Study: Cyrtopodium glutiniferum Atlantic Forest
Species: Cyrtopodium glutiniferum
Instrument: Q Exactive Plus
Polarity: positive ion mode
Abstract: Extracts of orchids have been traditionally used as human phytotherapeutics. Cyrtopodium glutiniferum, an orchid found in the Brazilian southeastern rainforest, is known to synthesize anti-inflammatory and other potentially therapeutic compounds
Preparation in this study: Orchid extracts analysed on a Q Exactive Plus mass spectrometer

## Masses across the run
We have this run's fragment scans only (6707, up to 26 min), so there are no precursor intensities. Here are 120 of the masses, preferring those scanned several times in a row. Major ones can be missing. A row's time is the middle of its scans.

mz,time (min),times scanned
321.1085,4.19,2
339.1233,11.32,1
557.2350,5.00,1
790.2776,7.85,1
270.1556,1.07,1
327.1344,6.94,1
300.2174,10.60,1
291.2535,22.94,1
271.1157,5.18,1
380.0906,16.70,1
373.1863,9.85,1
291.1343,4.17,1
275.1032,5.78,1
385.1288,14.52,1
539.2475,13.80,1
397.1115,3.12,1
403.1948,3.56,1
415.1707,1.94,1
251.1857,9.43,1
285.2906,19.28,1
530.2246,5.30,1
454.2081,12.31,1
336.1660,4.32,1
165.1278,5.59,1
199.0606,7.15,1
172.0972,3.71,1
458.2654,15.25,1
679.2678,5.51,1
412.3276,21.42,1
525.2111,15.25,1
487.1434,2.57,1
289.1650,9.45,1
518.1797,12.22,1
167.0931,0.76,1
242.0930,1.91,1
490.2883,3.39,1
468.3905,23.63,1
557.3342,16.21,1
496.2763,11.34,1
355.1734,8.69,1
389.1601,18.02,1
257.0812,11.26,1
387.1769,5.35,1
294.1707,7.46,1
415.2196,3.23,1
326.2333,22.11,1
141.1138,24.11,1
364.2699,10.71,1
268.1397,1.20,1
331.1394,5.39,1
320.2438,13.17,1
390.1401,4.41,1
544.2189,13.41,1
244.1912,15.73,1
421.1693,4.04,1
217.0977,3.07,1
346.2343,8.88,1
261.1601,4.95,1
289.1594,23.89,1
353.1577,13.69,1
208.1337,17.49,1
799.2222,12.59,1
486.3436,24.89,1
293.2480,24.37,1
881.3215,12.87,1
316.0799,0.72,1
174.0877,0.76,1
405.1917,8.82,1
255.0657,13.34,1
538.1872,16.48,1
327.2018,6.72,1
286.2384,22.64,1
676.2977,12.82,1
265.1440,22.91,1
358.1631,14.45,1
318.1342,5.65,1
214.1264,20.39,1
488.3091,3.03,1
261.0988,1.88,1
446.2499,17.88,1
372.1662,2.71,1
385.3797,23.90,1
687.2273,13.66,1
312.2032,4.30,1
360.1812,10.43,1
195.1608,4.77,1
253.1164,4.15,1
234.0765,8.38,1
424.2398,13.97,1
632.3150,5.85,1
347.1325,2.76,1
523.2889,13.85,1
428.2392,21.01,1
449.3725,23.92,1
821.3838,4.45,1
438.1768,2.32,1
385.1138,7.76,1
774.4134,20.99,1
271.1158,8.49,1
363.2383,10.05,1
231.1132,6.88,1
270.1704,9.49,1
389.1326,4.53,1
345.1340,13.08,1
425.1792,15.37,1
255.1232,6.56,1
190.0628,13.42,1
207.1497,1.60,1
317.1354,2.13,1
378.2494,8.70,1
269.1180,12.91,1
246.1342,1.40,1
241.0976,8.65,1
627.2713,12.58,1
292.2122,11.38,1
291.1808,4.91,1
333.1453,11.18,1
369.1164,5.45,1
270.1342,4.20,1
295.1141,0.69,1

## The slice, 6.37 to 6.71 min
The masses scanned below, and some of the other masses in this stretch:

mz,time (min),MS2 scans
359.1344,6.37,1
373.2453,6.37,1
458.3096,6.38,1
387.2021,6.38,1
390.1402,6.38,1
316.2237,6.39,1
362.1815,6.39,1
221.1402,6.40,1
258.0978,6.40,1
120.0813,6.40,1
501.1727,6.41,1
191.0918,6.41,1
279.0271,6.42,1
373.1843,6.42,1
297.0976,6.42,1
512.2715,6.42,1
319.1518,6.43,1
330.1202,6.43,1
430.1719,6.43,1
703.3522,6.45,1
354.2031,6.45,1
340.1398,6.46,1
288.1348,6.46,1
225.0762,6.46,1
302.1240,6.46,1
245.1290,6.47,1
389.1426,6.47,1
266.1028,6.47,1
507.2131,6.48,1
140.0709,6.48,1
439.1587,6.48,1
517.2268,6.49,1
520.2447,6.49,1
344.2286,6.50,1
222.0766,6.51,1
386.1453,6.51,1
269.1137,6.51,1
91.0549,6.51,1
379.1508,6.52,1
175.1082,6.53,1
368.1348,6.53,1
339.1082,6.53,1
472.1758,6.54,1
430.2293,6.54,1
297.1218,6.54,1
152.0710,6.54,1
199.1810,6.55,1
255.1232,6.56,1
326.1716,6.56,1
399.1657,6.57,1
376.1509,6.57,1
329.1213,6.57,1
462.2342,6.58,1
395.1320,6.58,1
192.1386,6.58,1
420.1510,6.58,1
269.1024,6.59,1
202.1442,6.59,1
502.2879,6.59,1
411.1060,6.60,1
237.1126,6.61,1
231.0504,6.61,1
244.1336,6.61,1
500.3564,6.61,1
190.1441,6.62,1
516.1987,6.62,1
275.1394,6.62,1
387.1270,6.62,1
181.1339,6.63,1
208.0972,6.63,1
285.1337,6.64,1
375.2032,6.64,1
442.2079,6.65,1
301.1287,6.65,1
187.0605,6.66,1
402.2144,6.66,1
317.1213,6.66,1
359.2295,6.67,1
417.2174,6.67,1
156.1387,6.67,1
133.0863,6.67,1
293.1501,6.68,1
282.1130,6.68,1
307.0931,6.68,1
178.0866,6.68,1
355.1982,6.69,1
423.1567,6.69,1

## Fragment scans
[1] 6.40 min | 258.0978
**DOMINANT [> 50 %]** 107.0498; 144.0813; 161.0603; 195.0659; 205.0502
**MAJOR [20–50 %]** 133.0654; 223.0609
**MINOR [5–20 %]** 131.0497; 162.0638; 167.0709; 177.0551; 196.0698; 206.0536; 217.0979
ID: Ion formula C11H16NO6+; adduct and structure open. Estimated probability 0.99.
Peak formulas, by exact mass:
107.0498 = C7H7O+
131.0497 = C9H7O+
133.0654 = C9H9O+
161.0603 = C10H9O2+
167.0709 = C9H11O3+ loss of C2H5NO3
177.0551 = C10H9O3+
195.0659 = C10H11O4+ loss of CH5NO2
205.0502 = C11H9O4+ loss of 2 H2O + NH3
223.0609 = C11H11O5+ loss of H2O + NH3

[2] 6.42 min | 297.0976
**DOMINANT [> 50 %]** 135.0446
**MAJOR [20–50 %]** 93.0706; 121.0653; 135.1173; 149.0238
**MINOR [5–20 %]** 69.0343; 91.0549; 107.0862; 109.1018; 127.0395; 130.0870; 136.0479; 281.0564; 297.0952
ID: Ion formula C14H17O7+; adduct and structure open. Estimated probability 0.99.
Peak formulas, by exact mass:
69.0343 = C4H5O+
91.0549 = C7H7+
93.0706 = C7H9+
107.0862 = C8H11+
109.1018 = C8H13+
121.0653 = C8H9O+
127.0395 = C6H7O3+
135.0446 = C8H7O2+
135.1173 = C10H15+
149.0238 = C8H5O3+
297.0952 = precursor

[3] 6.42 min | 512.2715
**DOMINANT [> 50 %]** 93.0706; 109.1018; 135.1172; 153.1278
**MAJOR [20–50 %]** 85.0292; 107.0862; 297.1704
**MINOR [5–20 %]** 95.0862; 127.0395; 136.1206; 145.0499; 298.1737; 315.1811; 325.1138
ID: C22H42NO12+; most likely C22H38O12 as [M+NH4]+. No structure assigned. Estimated probability 0.96. Class: Prenol lipids.
Peak formulas, by exact mass:
85.0292 = C4H5O2+
93.0706 = C7H9+
95.0862 = C7H11+
107.0862 = C8H11+
109.1018 = C8H13+
127.0395 = C6H7O3+
135.1172 = C10H15+
145.0499 = C6H9O4+
153.1278 = C10H17O+
315.1811 = C16H27O6+
325.1138 = C12H21O10+

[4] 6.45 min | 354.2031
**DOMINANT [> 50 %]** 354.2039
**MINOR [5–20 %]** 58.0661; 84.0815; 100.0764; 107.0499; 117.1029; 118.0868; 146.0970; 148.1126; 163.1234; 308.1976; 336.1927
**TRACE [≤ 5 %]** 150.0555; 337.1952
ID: Ion C17H28N3O5+; neutral C17H27N3O5, RDBE 6; structure open.
Peak formulas, by exact mass:
58.0661 = C3H8N+
84.0815 = C5H10N+
100.0764 = C5H10NO+
107.0499 = C7H7O+
117.1029 = C5H13N2O+
118.0868 = C5H12NO2+
146.0970 = C10H12N+
148.1126 = C10H14N+
150.0555 = C8H8NO2+
163.1234 = C10H15N2+
308.1976 = C16H26N3O3+ loss of CH2O2
336.1927 = C17H26N3O4+ loss of H2O
354.2039 = precursor

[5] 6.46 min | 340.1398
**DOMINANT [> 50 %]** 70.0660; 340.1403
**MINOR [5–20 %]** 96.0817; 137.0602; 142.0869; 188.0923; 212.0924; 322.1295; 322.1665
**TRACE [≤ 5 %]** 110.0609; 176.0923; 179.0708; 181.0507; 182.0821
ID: Ion formula C16H22NO7+; adduct and structure open. Estimated probability 0.94.
Peak formulas, by exact mass:
70.0660 = C4H8N+
96.0817 = C6H10N+
110.0609 = C6H8NO+
137.0602 = C8H9O2+
142.0869 = C7H12NO2+
176.0923 = C7H14NO4+
179.0708 = C10H11O3+
181.0507 = C9H9O4+
182.0821 = C9H12NO3+
188.0923 = C8H14NO4+
212.0924 = C10H14NO4+
322.1295 = C16H20NO6+ loss of H2O
340.1403 = precursor

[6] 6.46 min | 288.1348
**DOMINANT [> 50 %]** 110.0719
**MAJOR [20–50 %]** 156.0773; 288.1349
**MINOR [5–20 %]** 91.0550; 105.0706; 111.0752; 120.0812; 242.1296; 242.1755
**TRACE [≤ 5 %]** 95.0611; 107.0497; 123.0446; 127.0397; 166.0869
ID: Ion formula C15H18N3O3+; adduct and structure open. Estimated probability 0.99. Class: Carboxylic acids and derivatives.
Peak formulas, by exact mass:
91.0550 = C7H7+
105.0706 = C8H9+
107.0497 = C7H7O+
110.0719 = C5H8N3+
120.0812 = C8H10N+
156.0773 = C6H10N3O2+
242.1296 = C14H16N3O+ loss of CH2O2
288.1349 = precursor

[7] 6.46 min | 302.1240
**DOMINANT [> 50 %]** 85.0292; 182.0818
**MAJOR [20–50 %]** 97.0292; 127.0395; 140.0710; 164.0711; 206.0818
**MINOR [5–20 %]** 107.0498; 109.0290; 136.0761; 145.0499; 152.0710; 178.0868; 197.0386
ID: Ion formula C13H20NO7+; adduct and structure open. Estimated probability 0.99.
Peak formulas, by exact mass:
85.0292 = C4H5O2+
97.0292 = C5H5O2+
107.0498 = C7H7O+
109.0290 = C6H5O2+
127.0395 = C6H7O3+
136.0761 = C8H10NO+
140.0710 = C7H10NO2+
145.0499 = C6H9O4+
152.0710 = C8H10NO2+
164.0711 = C9H10NO2+
178.0868 = C10H12NO2+
182.0818 = C9H12NO3+
206.0818 = C11H12NO3+

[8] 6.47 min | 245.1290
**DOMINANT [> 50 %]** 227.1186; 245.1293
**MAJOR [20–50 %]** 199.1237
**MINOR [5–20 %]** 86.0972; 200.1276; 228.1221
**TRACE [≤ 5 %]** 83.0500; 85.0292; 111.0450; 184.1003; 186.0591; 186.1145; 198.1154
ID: Ion formula C14H17N2O2+; adduct and structure open. Estimated probability 0.98.
Peak formulas, by exact mass:
86.0972 = C5H12N+
199.1237 = C13H15N2+ loss of CH2O2
227.1186 = C14H15N2O+ loss of H2O
245.1293 = precursor

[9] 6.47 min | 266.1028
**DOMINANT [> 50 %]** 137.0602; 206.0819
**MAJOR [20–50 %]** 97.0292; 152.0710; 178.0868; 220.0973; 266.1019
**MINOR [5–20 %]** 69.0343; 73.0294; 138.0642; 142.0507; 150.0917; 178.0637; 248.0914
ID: Ion formula C13H16NO5+; adduct and structure open. Estimated probability 0.99.
Peak formulas, by exact mass:
69.0343 = C4H5O+
73.0294 = C3H5O2+
97.0292 = C5H5O2+
137.0602 = C8H9O2+
142.0507 = C6H8NO3+
150.0917 = C9H12NO+
152.0710 = C8H10NO2+
178.0637 = C10H10O3+•
178.0868 = C10H12NO2+ loss of C3H4O3
206.0819 = C11H12NO3+ loss of C2H4O2
220.0973 = C12H14NO3+ loss of CH2O2
266.1019 = precursor

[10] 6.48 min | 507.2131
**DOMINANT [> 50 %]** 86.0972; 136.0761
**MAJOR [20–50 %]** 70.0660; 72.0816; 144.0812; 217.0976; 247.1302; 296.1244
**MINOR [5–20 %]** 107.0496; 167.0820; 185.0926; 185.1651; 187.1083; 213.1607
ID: C20H35N4O9S+; most likely C20H34N4O9S as [M+H]+. No structure assigned. Estimated probability 0.96.
Peak formulas, by exact mass:
70.0660 = C4H8N+
72.0816 = C4H10N+
86.0972 = C5H12N+
107.0496 = C7H7O+
136.0761 = C8H10NO+
144.0812 = C10H10N+
167.0820 = C8H11N2O2+
185.0926 = C8H13N2O3+
185.1651 = C10H21N2O+
187.1083 = C8H15N2O3+
213.1607 = C11H21N2O2+
217.0976 = C12H13N2O2+
247.1302 = C10H19N2O5+

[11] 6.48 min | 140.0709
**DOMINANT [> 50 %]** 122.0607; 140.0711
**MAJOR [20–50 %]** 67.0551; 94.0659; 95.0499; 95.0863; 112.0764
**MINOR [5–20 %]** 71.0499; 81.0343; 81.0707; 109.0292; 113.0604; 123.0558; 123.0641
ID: Ion formula C7H10NO2+; adduct and structure open. Estimated probability 0.98.
Peak formulas, by exact mass:
67.0551 = C5H7+ loss of C2H3NO2
71.0499 = C4H7O+ loss of C3H3NO
81.0343 = C5H5O+ loss of C2H5NO
81.0707 = C6H9+ loss of CHNO2
94.0659 = C6H8N+ loss of CH2O2
95.0499 = C6H7O+ loss of CH3NO
109.0292 = C6H5O2+ loss of CH5N
112.0764 = C6H10NO+ loss of CO
113.0604 = C6H9O2+ loss of HCN
122.0607 = C7H8NO+ loss of H2O
140.0711 = precursor

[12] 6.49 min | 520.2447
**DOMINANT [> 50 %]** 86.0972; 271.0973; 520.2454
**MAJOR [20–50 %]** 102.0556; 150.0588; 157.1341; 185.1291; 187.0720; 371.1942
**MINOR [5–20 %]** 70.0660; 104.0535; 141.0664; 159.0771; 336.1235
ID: C21H38N5O8S+; most likely C21H37N5O8S as [M+H]+. No structure assigned. Estimated probability 0.99. Class: Polypeptides.
Peak formulas, by exact mass:
70.0660 = C4H8N+
86.0972 = C5H12N+
102.0556 = C4H8NO2+
104.0535 = C4H10NS+
141.0664 = C6H9N2O2+
150.0588 = C5H12NO2S+
157.1341 = C8H17N2O+
159.0771 = C6H11N2O3+
185.1291 = C9H17N2O2+
187.0720 = C7H11N2O4+
336.1235 = C12H22N3O6S+
371.1942 = C16H27N4O6+
520.2454 = precursor

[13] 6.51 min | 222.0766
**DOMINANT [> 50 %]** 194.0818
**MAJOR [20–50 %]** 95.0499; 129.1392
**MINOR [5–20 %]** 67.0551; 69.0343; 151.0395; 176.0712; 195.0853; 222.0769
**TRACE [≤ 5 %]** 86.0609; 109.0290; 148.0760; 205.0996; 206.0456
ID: C11H12NO4+; most likely C11H11NO4 as [M+H]+. No structure assigned. Estimated probability 0.83.
Peak formulas, by exact mass:
67.0551 = C5H7+
69.0343 = C4H5O+
86.0609 = C4H8NO+
95.0499 = C6H7O+
151.0395 = C8H7O3+ loss of C3H5NO
176.0712 = C10H10NO2+ loss of CH2O2
194.0818 = C10H12NO3+ loss of CO
206.0456 = C10H8NO4+ loss of CH4
222.0769 = precursor

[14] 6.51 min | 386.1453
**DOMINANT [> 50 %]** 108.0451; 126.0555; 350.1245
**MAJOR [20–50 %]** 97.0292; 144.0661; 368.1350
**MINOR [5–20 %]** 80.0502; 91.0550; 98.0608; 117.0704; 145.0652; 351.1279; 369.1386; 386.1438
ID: C17H24NO9+; most likely C17H23NO9 as [M+H]+. No structure assigned. Estimated probability 0.96.
Peak formulas, by exact mass:
80.0502 = C5H6N+
91.0550 = C7H7+
97.0292 = C5H5O2+
98.0608 = C5H8NO+
108.0451 = C6H6NO+
117.0704 = C9H9+
126.0555 = C6H8NO2+
144.0661 = C6H10NO3+
145.0652 = C10H9O+
350.1245 = C17H20NO7+ loss of 2 H2O
368.1350 = C17H22NO8+ loss of H2O
386.1438 = precursor

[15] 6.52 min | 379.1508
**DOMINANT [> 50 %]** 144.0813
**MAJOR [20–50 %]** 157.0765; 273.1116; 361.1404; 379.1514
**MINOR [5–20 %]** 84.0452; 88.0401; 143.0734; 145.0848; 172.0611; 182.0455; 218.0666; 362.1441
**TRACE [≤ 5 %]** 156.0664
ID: C18H23N2O7+; most likely C18H22N2O7 as [M+H]+. No structure assigned. Estimated probability 0.97. Class: Indoles and derivatives.
Structure candidates for C18H22N2O7 [M+H]+, most likely first:
O=C(CN1Cc2[nH]c3ccccc3c2CC1C(=O)O)C(O)C(O)C(O)CO (in silico), p=6%
O=C(O)C1Cc2c([nH]c3ccccc23)CN1CC1(O)OC(CO)C(O)C1O (in silico), p=4%
other, p=90%
Peak formulas, by exact mass:
84.0452 = C4H6NO+
88.0401 = C3H6NO2+
144.0813 = C10H10N+
156.0664 = C7H10NO3+
157.0765 = C10H9N2+
172.0611 = C7H10NO4+
182.0455 = C8H8NO4+
218.0666 = C8H12NO6+
361.1404 = C18H21N2O6+ loss of H2O
379.1514 = precursor

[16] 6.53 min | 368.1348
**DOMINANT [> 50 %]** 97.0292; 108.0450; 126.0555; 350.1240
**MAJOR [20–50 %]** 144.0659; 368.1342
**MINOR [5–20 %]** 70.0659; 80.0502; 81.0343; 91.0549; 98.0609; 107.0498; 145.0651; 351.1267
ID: Appears at about the same time as scan 14, and together they fit one molecule, C17H23NO9, as [M+H]+ there and [M+H-H2O]+ here. The ion is then C17H22NO8+.
Peak formulas, by exact mass:
70.0659 = C4H8N+
80.0502 = C5H6N+
81.0343 = C5H5O+
91.0549 = C7H7+
97.0292 = C5H5O2+
98.0609 = C5H8NO+
107.0498 = C7H7O+
108.0450 = C6H6NO+
126.0555 = C6H8NO2+
144.0659 = C6H10NO3+
145.0651 = C10H9O+
368.1342 = precursor

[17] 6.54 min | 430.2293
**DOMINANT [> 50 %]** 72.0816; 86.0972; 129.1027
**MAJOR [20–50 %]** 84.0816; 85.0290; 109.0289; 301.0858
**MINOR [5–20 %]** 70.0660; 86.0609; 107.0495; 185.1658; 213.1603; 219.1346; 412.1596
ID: Small ions: 129.1027 C6H13N2O+, 109.0289 C6H5O2+, 107.0495 C7H7O+, 86.0972 C5H12N+, 86.0609 C4H8NO+, 85.0290 C4H5O2+, 84.0816 C5H10N+, 72.0816 C4H10N+, 70.0660 C4H8N+. Commonly read as 86.0972 (leucine or isoleucine immonium), 84.0816 (lysine or pipecolate immonium), 70.0660 (proline immonium), though other structures fit.

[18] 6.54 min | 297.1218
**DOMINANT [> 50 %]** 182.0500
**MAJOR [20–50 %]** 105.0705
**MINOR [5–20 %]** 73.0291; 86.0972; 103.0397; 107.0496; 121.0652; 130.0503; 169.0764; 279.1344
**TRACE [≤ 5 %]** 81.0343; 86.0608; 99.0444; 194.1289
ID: Ion formula C15H18N2NaO3+; adduct and structure open. Another ion of the same compound would help confirm this. Some main peaks are unassigned, so the spectrum may be mixed.

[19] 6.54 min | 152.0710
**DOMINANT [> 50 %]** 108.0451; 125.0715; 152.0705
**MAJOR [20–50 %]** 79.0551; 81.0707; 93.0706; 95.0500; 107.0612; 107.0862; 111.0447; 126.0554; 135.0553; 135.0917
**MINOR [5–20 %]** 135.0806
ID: Ion formula C8H10NO2+; adduct and structure open. Estimated probability 0.99.
Peak formulas, by exact mass:
79.0551 = C6H7+ loss of C2H3NO2
81.0707 = C6H9+ loss of C2HNO2
93.0706 = C7H9+ loss of CHNO2
95.0500 = C6H7O+ loss of C2H3NO
108.0451 = C6H6NO+ loss of C2H4O
111.0447 = C6H7O2+ loss of C2H3N
126.0554 = C6H8NO2+ loss of C2H2
152.0705 = precursor

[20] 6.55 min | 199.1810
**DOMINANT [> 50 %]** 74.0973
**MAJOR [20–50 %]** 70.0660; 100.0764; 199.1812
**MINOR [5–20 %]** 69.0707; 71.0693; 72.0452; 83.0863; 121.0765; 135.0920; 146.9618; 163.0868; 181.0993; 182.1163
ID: C11H23N2O+; most likely C11H22N2O as [M+H]+. No structure assigned. Estimated probability 0.93. Class: Organic carbonic acids and derivatives.
Structure candidates for C11H22N2O [M+H]+, most likely first:
3-cyclohexyl-1,1-diethylurea, CCN(CC)C(=O)NC1CCCCC1, p=16%
3-(cyclopentylmethyl)-1,1-diethylurea, CCN(CC)C(=O)NCC1CCCC1, p=5%
other, p=79%
Peak formulas, by exact mass:
69.0707 = C5H9+
70.0660 = C4H8N+
72.0452 = C3H6NO+
74.0973 = C4H12N+
83.0863 = C6H11+
100.0764 = C5H10NO+ loss of C6H13N
199.1812 = precursor

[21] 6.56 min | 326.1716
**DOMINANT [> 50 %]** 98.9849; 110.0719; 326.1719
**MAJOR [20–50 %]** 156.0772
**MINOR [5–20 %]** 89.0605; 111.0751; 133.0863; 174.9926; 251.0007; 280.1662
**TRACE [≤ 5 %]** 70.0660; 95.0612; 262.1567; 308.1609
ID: C15H24N3O5+; most likely C15H23N3O5 as [M+H]+. No structure assigned. Estimated probability 1.00. Class: Carboxylic acids and derivatives.
Structure candidates for C15H23N3O5 [M+H]+, most likely first:
O=C(O)CCCCCCCC(=O)NC(Cc1cnc[nH]1)C(=O)O (in silico), p=13%
other, p=87%
Peak formulas, by exact mass:
70.0660 = C4H8N+
89.0605 = C4H9O2+
110.0719 = C5H8N3+
133.0863 = C6H13O3+
156.0772 = C6H10N3O2+
280.1662 = C14H22N3O3+ loss of CH2O2
326.1719 = precursor

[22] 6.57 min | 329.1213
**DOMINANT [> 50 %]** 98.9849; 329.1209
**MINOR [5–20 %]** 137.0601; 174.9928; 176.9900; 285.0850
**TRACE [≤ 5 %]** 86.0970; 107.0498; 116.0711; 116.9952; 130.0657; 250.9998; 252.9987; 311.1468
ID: C13H22NaO8+; most likely C13H22O8 as [M+Na]+. No structure assigned. Another ion of the same compound would help confirm this. Estimated probability 0.92.
Peak formulas, by exact mass:
107.0498 = C7H7O+
137.0601 = C8H9O2+
329.1209 = precursor

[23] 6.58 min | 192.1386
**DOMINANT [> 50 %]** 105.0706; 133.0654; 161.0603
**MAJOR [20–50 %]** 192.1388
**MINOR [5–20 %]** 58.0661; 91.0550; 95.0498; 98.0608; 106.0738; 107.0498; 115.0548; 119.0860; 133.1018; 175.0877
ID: Ion formula C12H18NO+; adduct and structure open. Estimated probability 0.99.
Peak formulas, by exact mass:
58.0661 = C3H8N+
91.0550 = C7H7+
95.0498 = C6H7O+ loss of C6H11N
98.0608 = C5H8NO+ loss of C7H10
105.0706 = C8H9+ loss of C4H9NO
107.0498 = C7H7O+ loss of C5H11N
115.0548 = C9H7+
119.0860 = C9H11+ loss of C3H7NO
133.0654 = C9H9O+ loss of C3H9N
133.1018 = C10H13+ loss of C2H5NO
192.1388 = precursor

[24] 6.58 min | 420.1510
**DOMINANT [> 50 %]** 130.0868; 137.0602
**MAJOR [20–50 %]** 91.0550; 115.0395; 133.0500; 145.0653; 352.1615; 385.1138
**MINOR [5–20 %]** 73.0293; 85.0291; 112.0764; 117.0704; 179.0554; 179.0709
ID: Ion formula C17H26NO11+; adduct and structure open. Estimated probability 0.94.
Peak formulas, by exact mass:
73.0293 = C3H5O2+
85.0291 = C4H5O2+
91.0550 = C7H7+
115.0395 = C5H7O3+
117.0704 = C9H9+
133.0500 = C5H9O4+
137.0602 = C8H9O2+
145.0653 = C10H9O+
179.0554 = C6H11O6+
179.0709 = C10H11O3+

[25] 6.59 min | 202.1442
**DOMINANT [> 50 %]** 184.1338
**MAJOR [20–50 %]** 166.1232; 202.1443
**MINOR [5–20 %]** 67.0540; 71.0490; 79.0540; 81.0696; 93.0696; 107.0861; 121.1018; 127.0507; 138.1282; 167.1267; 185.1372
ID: C10H20NO3+; most likely C10H19NO3 as [M+H]+. No structure assigned. Estimated probability 0.80.
Structure candidates for C10H19NO3 [M+H]+, most likely first:
10-amino-9-oxodecanoic acid, NCC(=O)CCCCCCCC(=O)O, p=10%
other, p=90%
Peak formulas, by exact mass:
67.0540 = C5H7+
71.0490 = C4H7O+
79.0540 = C6H7+
81.0696 = C6H9+
93.0696 = C7H9+
107.0861 = C8H11+
121.1018 = C9H13+
138.1282 = C9H16N+ loss of CH2O2 + H2O
166.1232 = C10H16NO+ loss of 2 H2O
184.1338 = C10H18NO2+ loss of H2O
202.1443 = precursor

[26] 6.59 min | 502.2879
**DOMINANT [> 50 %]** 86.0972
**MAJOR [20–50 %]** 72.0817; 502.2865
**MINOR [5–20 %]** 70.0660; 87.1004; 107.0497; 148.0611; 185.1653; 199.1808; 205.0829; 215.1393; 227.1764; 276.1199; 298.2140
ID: C22H40N5O8+; most likely C22H39N5O8 as [M+H]+. No structure assigned. Estimated probability 0.98. Class: Polypeptides.
Peak formulas, by exact mass:
70.0660 = C4H8N+
72.0817 = C4H10N+
86.0972 = C5H12N+
107.0497 = C7H7O+
148.0611 = C5H10NO4+
185.1653 = C10H21N2O+
199.1808 = C11H23N2O+
205.0829 = C7H13N2O5+
227.1764 = C12H23N2O2+
276.1199 = C10H18N3O6+
298.2140 = C15H28N3O3+
502.2865 = precursor

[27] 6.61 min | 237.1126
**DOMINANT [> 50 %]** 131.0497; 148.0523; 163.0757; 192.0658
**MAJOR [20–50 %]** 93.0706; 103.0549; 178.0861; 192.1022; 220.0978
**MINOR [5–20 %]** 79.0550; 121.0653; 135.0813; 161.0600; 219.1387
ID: C13H17O4+; most likely C13H16O4 as [M+H]+. No structure assigned. Estimated probability 0.96.
Peak formulas, by exact mass:
79.0550 = C6H7+
93.0706 = C7H9+
103.0549 = C8H7+
121.0653 = C8H9O+
131.0497 = C9H7O+
135.0813 = C9H11O+
148.0523 = C9H8O2+•
161.0600 = C10H9O2+ loss of C3H8O2
163.0757 = C10H11O2+ loss of C3H6O2

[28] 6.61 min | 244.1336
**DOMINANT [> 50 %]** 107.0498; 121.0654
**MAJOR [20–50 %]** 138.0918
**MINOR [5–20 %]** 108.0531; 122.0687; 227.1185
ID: C15H18NO2+; most likely C15H17NO2 as [M+H]+. No structure assigned. Estimated probability 0.99.
Structure candidates for C15H17NO2 [M+H]+, most likely first:
4-[2-[(4-hydroxyphenyl)methylamino]ethyl]phenol, Oc1ccc(CCNCc2ccc(O)cc2)cc1, p=22%
other, p=78%
Peak formulas, by exact mass:
107.0498 = C7H7O+
121.0654 = C8H9O+
138.0918 = C8H12NO+

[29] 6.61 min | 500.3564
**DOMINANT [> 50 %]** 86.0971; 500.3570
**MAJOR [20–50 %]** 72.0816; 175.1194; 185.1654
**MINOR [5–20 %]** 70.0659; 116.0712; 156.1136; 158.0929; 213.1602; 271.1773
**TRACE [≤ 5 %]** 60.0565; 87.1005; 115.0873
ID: Ion formula C23H46N7O5+; adduct and structure open. Estimated probability 0.99. Class: Polypeptides.
Peak formulas, by exact mass:
70.0659 = C4H8N+
72.0816 = C4H10N+
86.0971 = C5H12N+
115.0873 = C5H11N2O+
116.0712 = C5H10NO2+
156.1136 = C7H14N3O+
158.0929 = C6H12N3O2+
175.1194 = C6H15N4O2+
185.1654 = C10H21N2O+
213.1602 = C11H21N2O2+
271.1773 = C12H23N4O3+
500.3570 = precursor

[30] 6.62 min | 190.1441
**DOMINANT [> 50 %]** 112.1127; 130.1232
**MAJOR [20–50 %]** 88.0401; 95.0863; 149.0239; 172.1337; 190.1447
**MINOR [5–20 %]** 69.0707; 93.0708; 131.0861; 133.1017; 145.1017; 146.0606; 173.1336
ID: C9H20NO3+; most likely C9H19NO3 as [M+H]+. No structure assigned. Estimated probability 0.95. Class: Carboxylic acids and derivatives.
Structure candidates for C9H19NO3 [M+H]+, most likely first:
CCCCCC(O)C(N)CC(=O)O (in silico), p=13%
other, p=87%
Peak formulas, by exact mass:
69.0707 = C5H9+
88.0401 = C3H6NO2+
93.0708 = C7H9+
95.0863 = C7H11+
112.1127 = C7H14N+ loss of C2H6O3
130.1232 = C7H16NO+ loss of C2H4O2
172.1337 = C9H18NO2+ loss of H2O
190.1447 = precursor

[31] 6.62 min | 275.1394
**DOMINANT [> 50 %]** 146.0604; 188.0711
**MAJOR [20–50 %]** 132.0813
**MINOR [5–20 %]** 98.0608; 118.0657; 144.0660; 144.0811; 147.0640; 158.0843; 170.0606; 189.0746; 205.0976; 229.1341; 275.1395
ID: Tentatively 3-(1H-indol-3-yl)-2-(2-methylpropanamido)propanoic acid, CC(C)C(=O)NC(Cc1c[nH]c2ccccc12)C(=O)O or a related isomer (C15H18N2O3, [M+H]+). Estimated probability 0.52. Class: Indoles and derivatives.
Peak formulas, by exact mass:
98.0608 = C5H8NO+
118.0657 = C8H8N+
132.0813 = C9H10N+
144.0660 = C6H10NO3+
144.0811 = C10H10N+
146.0604 = C9H8NO+
170.0606 = C11H8NO+
188.0711 = C11H10NO2+ loss of C4H9NO
205.0976 = C11H13N2O2+ loss of C4H6O
229.1341 = C14H17N2O+ loss of CH2O2
275.1395 = precursor

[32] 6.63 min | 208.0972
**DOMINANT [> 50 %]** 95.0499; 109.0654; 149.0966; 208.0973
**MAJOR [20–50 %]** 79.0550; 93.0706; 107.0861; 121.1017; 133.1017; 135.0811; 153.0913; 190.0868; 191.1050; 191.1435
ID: Ion formula C11H14NO3+; adduct and structure open. Estimated probability 1.00.
Peak formulas, by exact mass:
79.0550 = C6H7+
93.0706 = C7H9+
95.0499 = C6H7O+
107.0861 = C8H11+
109.0654 = C7H9O+ loss of C4H5NO2
121.1017 = C9H13+ loss of C2HNO3
133.1017 = C10H13+ loss of CHNO3
135.0811 = C9H11O+ loss of C2H3NO2
149.0966 = C10H13O+ loss of CHNO2
153.0913 = C9H13O2+ loss of C2HNO
190.0868 = C11H12NO2+ loss of H2O
208.0973 = precursor

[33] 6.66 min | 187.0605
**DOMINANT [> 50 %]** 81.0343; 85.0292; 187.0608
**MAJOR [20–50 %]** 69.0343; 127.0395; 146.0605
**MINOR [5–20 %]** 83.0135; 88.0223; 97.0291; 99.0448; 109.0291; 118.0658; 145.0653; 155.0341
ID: Ion formula C8H11O5+; adduct and structure open. Estimated probability 1.00.
Structure candidates, most likely first:
CC(=O)OC1C2OCC(O2)C(O)C1O as [M+H-H2O]+, p=15%
CC(=O)OC1C(O)C2COC(O2)C1O as [M+H-H2O]+, p=12%
CC(=O)OC1C2OCC(O2)C2OC21 as [M+H]+, p=3%
other, p=70%
Peak formulas, by exact mass:
69.0343 = C4H5O+
81.0343 = C5H5O+
83.0135 = C4H3O2+
85.0292 = C4H5O2+
97.0291 = C5H5O2+ loss of C3H6O3
99.0448 = C5H7O2+ loss of C3H4O3
109.0291 = C6H5O2+ loss of C2H6O3
127.0395 = C6H7O3+ loss of C2H4O2
155.0341 = C7H7O4+ loss of CH4O
187.0608 = precursor

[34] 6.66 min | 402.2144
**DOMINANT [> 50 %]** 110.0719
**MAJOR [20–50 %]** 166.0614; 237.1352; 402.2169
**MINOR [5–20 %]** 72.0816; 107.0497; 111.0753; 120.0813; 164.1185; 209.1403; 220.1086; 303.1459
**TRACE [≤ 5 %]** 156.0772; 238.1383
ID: C20H28N5O4+; most likely C20H27N5O4 as [M+H]+. No structure assigned. Estimated probability 0.98. Class: Polypeptides.
Structure candidates for C20H27N5O4 [M+H]+, most likely first:
CC(C)C(N)C(=O)NC(Cc1cnc[nH]1)C(=O)NC(Cc1ccccc1)C(=O)O, p=57%
other, p=43%
Peak formulas, by exact mass:
72.0816 = C4H10N+
107.0497 = C7H7O+
110.0719 = C5H8N3+
120.0813 = C8H10N+
156.0772 = C6H10N3O2+
164.1185 = C9H14N3+
166.0614 = C7H8N3O2+
209.1403 = C10H17N4O+
220.1086 = C11H14N3O2+
237.1352 = C11H17N4O2+
303.1459 = C15H19N4O3+ loss of C5H9NO
402.2169 = precursor

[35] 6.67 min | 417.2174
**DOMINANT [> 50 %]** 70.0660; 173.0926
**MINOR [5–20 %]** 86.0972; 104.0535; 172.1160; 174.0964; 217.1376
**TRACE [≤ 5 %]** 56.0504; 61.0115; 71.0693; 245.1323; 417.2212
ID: C18H33N4O5S+; most likely C18H32N4O5S as [M+H]+. No structure assigned. Estimated probability 0.99. Class: Carboxylic acids and derivatives.
Structure candidates for C18H32N4O5S [M+H]+, most likely first:
CSCCC(N)C(=O)NC(CC(C)C)C(=O)N1CCCC1C(=O)NCC(=O)O (in silico), p=9%
CCC(C)C(NC(=O)C(N)CCSC)C(=O)N1CCCC1C(=O)NCC(=O)O (in silico), p=5%
other, p=86%
Peak formulas, by exact mass:
70.0660 = C4H8N+
86.0972 = C5H12N+
104.0535 = C4H10NS+
172.1160 = C9H18NS+
173.0926 = C7H13N2O3+
217.1376 = C10H21N2OS+
417.2212 = precursor

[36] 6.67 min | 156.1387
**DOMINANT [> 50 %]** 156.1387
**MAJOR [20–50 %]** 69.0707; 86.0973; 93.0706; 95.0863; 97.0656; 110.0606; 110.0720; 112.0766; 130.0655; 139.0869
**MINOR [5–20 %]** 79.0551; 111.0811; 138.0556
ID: Ion formula C9H18NO+; adduct and structure open. Estimated probability 0.99.
Structure candidates for C9H19NO2 [M+H-H2O]+, most likely first:
9-aminononanoic acid, NCCCCCCCCC(=O)O, p=15%
other, p=85%
Peak formulas, by exact mass:
69.0707 = C5H9+ loss of C4H9NO
79.0551 = C6H7+
86.0973 = C5H12N+ loss of C4H6O
93.0706 = C7H9+
95.0863 = C7H11+ loss of C2H7NO
97.0656 = C6H9O+ loss of C3H9N
111.0811 = C7H11O+ loss of C2H7N
112.0766 = C6H10NO+ loss of C3H8
156.1387 = precursor

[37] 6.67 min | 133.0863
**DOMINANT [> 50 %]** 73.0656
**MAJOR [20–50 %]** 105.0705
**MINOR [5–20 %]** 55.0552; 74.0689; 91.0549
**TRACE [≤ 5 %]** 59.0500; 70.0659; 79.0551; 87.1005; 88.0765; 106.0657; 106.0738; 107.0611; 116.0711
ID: C6H13O3+; most likely C6H12O3 as [M+H]+. No structure assigned. Estimated probability 0.97.
Peak formulas, by exact mass:
55.0552 = C4H7+ loss of C2H6O3
59.0500 = C3H7O+ loss of C3H6O2
73.0656 = C4H9O+ loss of C2H4O2

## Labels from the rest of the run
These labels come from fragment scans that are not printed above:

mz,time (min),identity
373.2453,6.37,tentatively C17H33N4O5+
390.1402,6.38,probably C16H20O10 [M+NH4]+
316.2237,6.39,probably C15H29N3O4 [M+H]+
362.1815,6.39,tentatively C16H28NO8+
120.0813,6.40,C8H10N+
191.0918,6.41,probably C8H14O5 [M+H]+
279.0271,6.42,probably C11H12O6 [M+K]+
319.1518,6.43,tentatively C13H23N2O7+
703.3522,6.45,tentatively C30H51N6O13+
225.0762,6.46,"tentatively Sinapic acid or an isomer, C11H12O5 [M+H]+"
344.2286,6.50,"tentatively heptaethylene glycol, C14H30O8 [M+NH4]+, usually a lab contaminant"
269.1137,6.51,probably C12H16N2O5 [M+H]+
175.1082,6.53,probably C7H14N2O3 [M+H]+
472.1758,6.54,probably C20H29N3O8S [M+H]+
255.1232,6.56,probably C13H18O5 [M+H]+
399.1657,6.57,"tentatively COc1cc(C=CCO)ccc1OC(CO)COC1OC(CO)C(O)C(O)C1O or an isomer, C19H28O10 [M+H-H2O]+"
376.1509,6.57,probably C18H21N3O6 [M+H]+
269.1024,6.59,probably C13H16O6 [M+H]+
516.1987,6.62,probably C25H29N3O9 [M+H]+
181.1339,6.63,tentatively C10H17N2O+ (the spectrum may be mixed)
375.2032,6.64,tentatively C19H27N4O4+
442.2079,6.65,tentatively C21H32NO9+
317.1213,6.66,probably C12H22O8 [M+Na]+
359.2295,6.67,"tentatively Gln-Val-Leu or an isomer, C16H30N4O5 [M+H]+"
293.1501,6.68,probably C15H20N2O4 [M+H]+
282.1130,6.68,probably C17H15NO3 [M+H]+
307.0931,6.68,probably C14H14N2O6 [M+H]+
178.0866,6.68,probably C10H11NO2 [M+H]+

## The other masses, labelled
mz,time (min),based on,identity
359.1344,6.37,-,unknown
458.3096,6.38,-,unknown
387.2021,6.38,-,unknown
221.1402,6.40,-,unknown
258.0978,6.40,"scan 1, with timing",probably [M+NH4]+ of the molecule that gives 279.0271 (C11H12O6)
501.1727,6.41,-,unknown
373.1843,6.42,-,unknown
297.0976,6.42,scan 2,C14H17O7+
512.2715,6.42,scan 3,probably C22H38O12 [M+NH4]+
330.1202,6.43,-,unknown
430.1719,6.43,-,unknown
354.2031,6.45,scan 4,C17H28N3O5+
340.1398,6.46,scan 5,C16H22NO7+
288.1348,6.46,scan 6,C15H18N3O3+
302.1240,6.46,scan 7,C13H20NO7+
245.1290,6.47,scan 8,C14H17N2O2+
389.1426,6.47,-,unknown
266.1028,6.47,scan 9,C13H16NO5+
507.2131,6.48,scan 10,probably C20H34N4O9S [M+H]+
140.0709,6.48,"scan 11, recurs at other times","C7H10NO2+ (perhaps background, or a peak's tail)"
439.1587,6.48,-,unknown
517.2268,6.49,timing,probably [M+Na]+ of the molecule that gives 512.2715 (C22H38O12)
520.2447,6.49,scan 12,probably C21H37N5O8S [M+H]+
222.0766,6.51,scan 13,probably C11H11NO4 [M+H]+
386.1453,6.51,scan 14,probably C17H23NO9 [M+H]+
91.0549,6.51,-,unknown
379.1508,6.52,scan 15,probably C18H22N2O7 [M+H]+
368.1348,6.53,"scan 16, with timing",probably [M+H-H2O]+ of the molecule that gives 386.1453 (C17H23NO9)
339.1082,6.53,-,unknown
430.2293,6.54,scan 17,unknown
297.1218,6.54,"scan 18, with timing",probably [M+Na]+ of the molecule that gives 275.1394 (C15H18N2O3)
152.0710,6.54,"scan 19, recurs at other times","C8H10NO2+ (perhaps background, or a peak's tail)"
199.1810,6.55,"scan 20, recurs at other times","probably C11H22N2O [M+H]+ (perhaps background, or a peak's tail)"
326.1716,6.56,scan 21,probably C15H23N3O5 [M+H]+
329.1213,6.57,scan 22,probably C13H22O8 [M+Na]+
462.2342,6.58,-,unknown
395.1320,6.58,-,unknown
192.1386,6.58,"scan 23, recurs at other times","C12H18NO+ (perhaps background, or a peak's tail)"
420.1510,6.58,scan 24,C17H26NO11+
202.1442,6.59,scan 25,probably C10H19NO3 [M+H]+
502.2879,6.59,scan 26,probably C22H39N5O8 [M+H]+
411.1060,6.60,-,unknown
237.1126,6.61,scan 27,probably C13H16O4 [M+H]+
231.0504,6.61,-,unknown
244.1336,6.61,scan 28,probably C15H17NO2 [M+H]+
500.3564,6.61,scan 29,C23H46N7O5+
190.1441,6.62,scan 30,probably C9H19NO3 [M+H]+
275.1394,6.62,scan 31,"tentatively 3-(1H-indol-3-yl)-2-(2-methylpropanamido)propanoic acid or an isomer, C15H18N2O3 [M+H]+"
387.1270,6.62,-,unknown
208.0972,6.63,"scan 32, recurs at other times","C11H14NO3+ (perhaps background, or a peak's tail)"
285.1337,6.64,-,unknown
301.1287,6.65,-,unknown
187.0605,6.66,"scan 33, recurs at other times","C8H11O5+ (perhaps background, or a peak's tail)"
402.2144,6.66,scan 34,probably C20H27N5O4 [M+H]+
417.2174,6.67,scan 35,probably C18H32N4O5S [M+H]+
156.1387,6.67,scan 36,C9H18NO+
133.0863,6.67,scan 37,probably C6H12O3 [M+H]+
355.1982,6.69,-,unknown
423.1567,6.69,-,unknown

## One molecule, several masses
- At 6.42 min, 2 masses probably come from one molecule, C11H12O6: 279.0271 [M+K]+ and 258.0978 [M+NH4]+.
- At 6.42 min, 2 masses probably come from one molecule, C22H38O12: 512.2715 [M+NH4]+ and 517.2268 [M+Na]+.
- At 6.51 min, 2 masses probably come from one molecule, C17H23NO9: 386.1453 [M+H]+ and 368.1348 [M+H-H2O]+.
- At 6.62 min, 2 masses probably come from one molecule, tentatively 3-(1H-indol-3-yl)-2-(2-methylpropanamido)propanoic acid or an isomer (C15H18N2O3): 275.1394 [M+H]+ and 297.1218 [M+Na]+.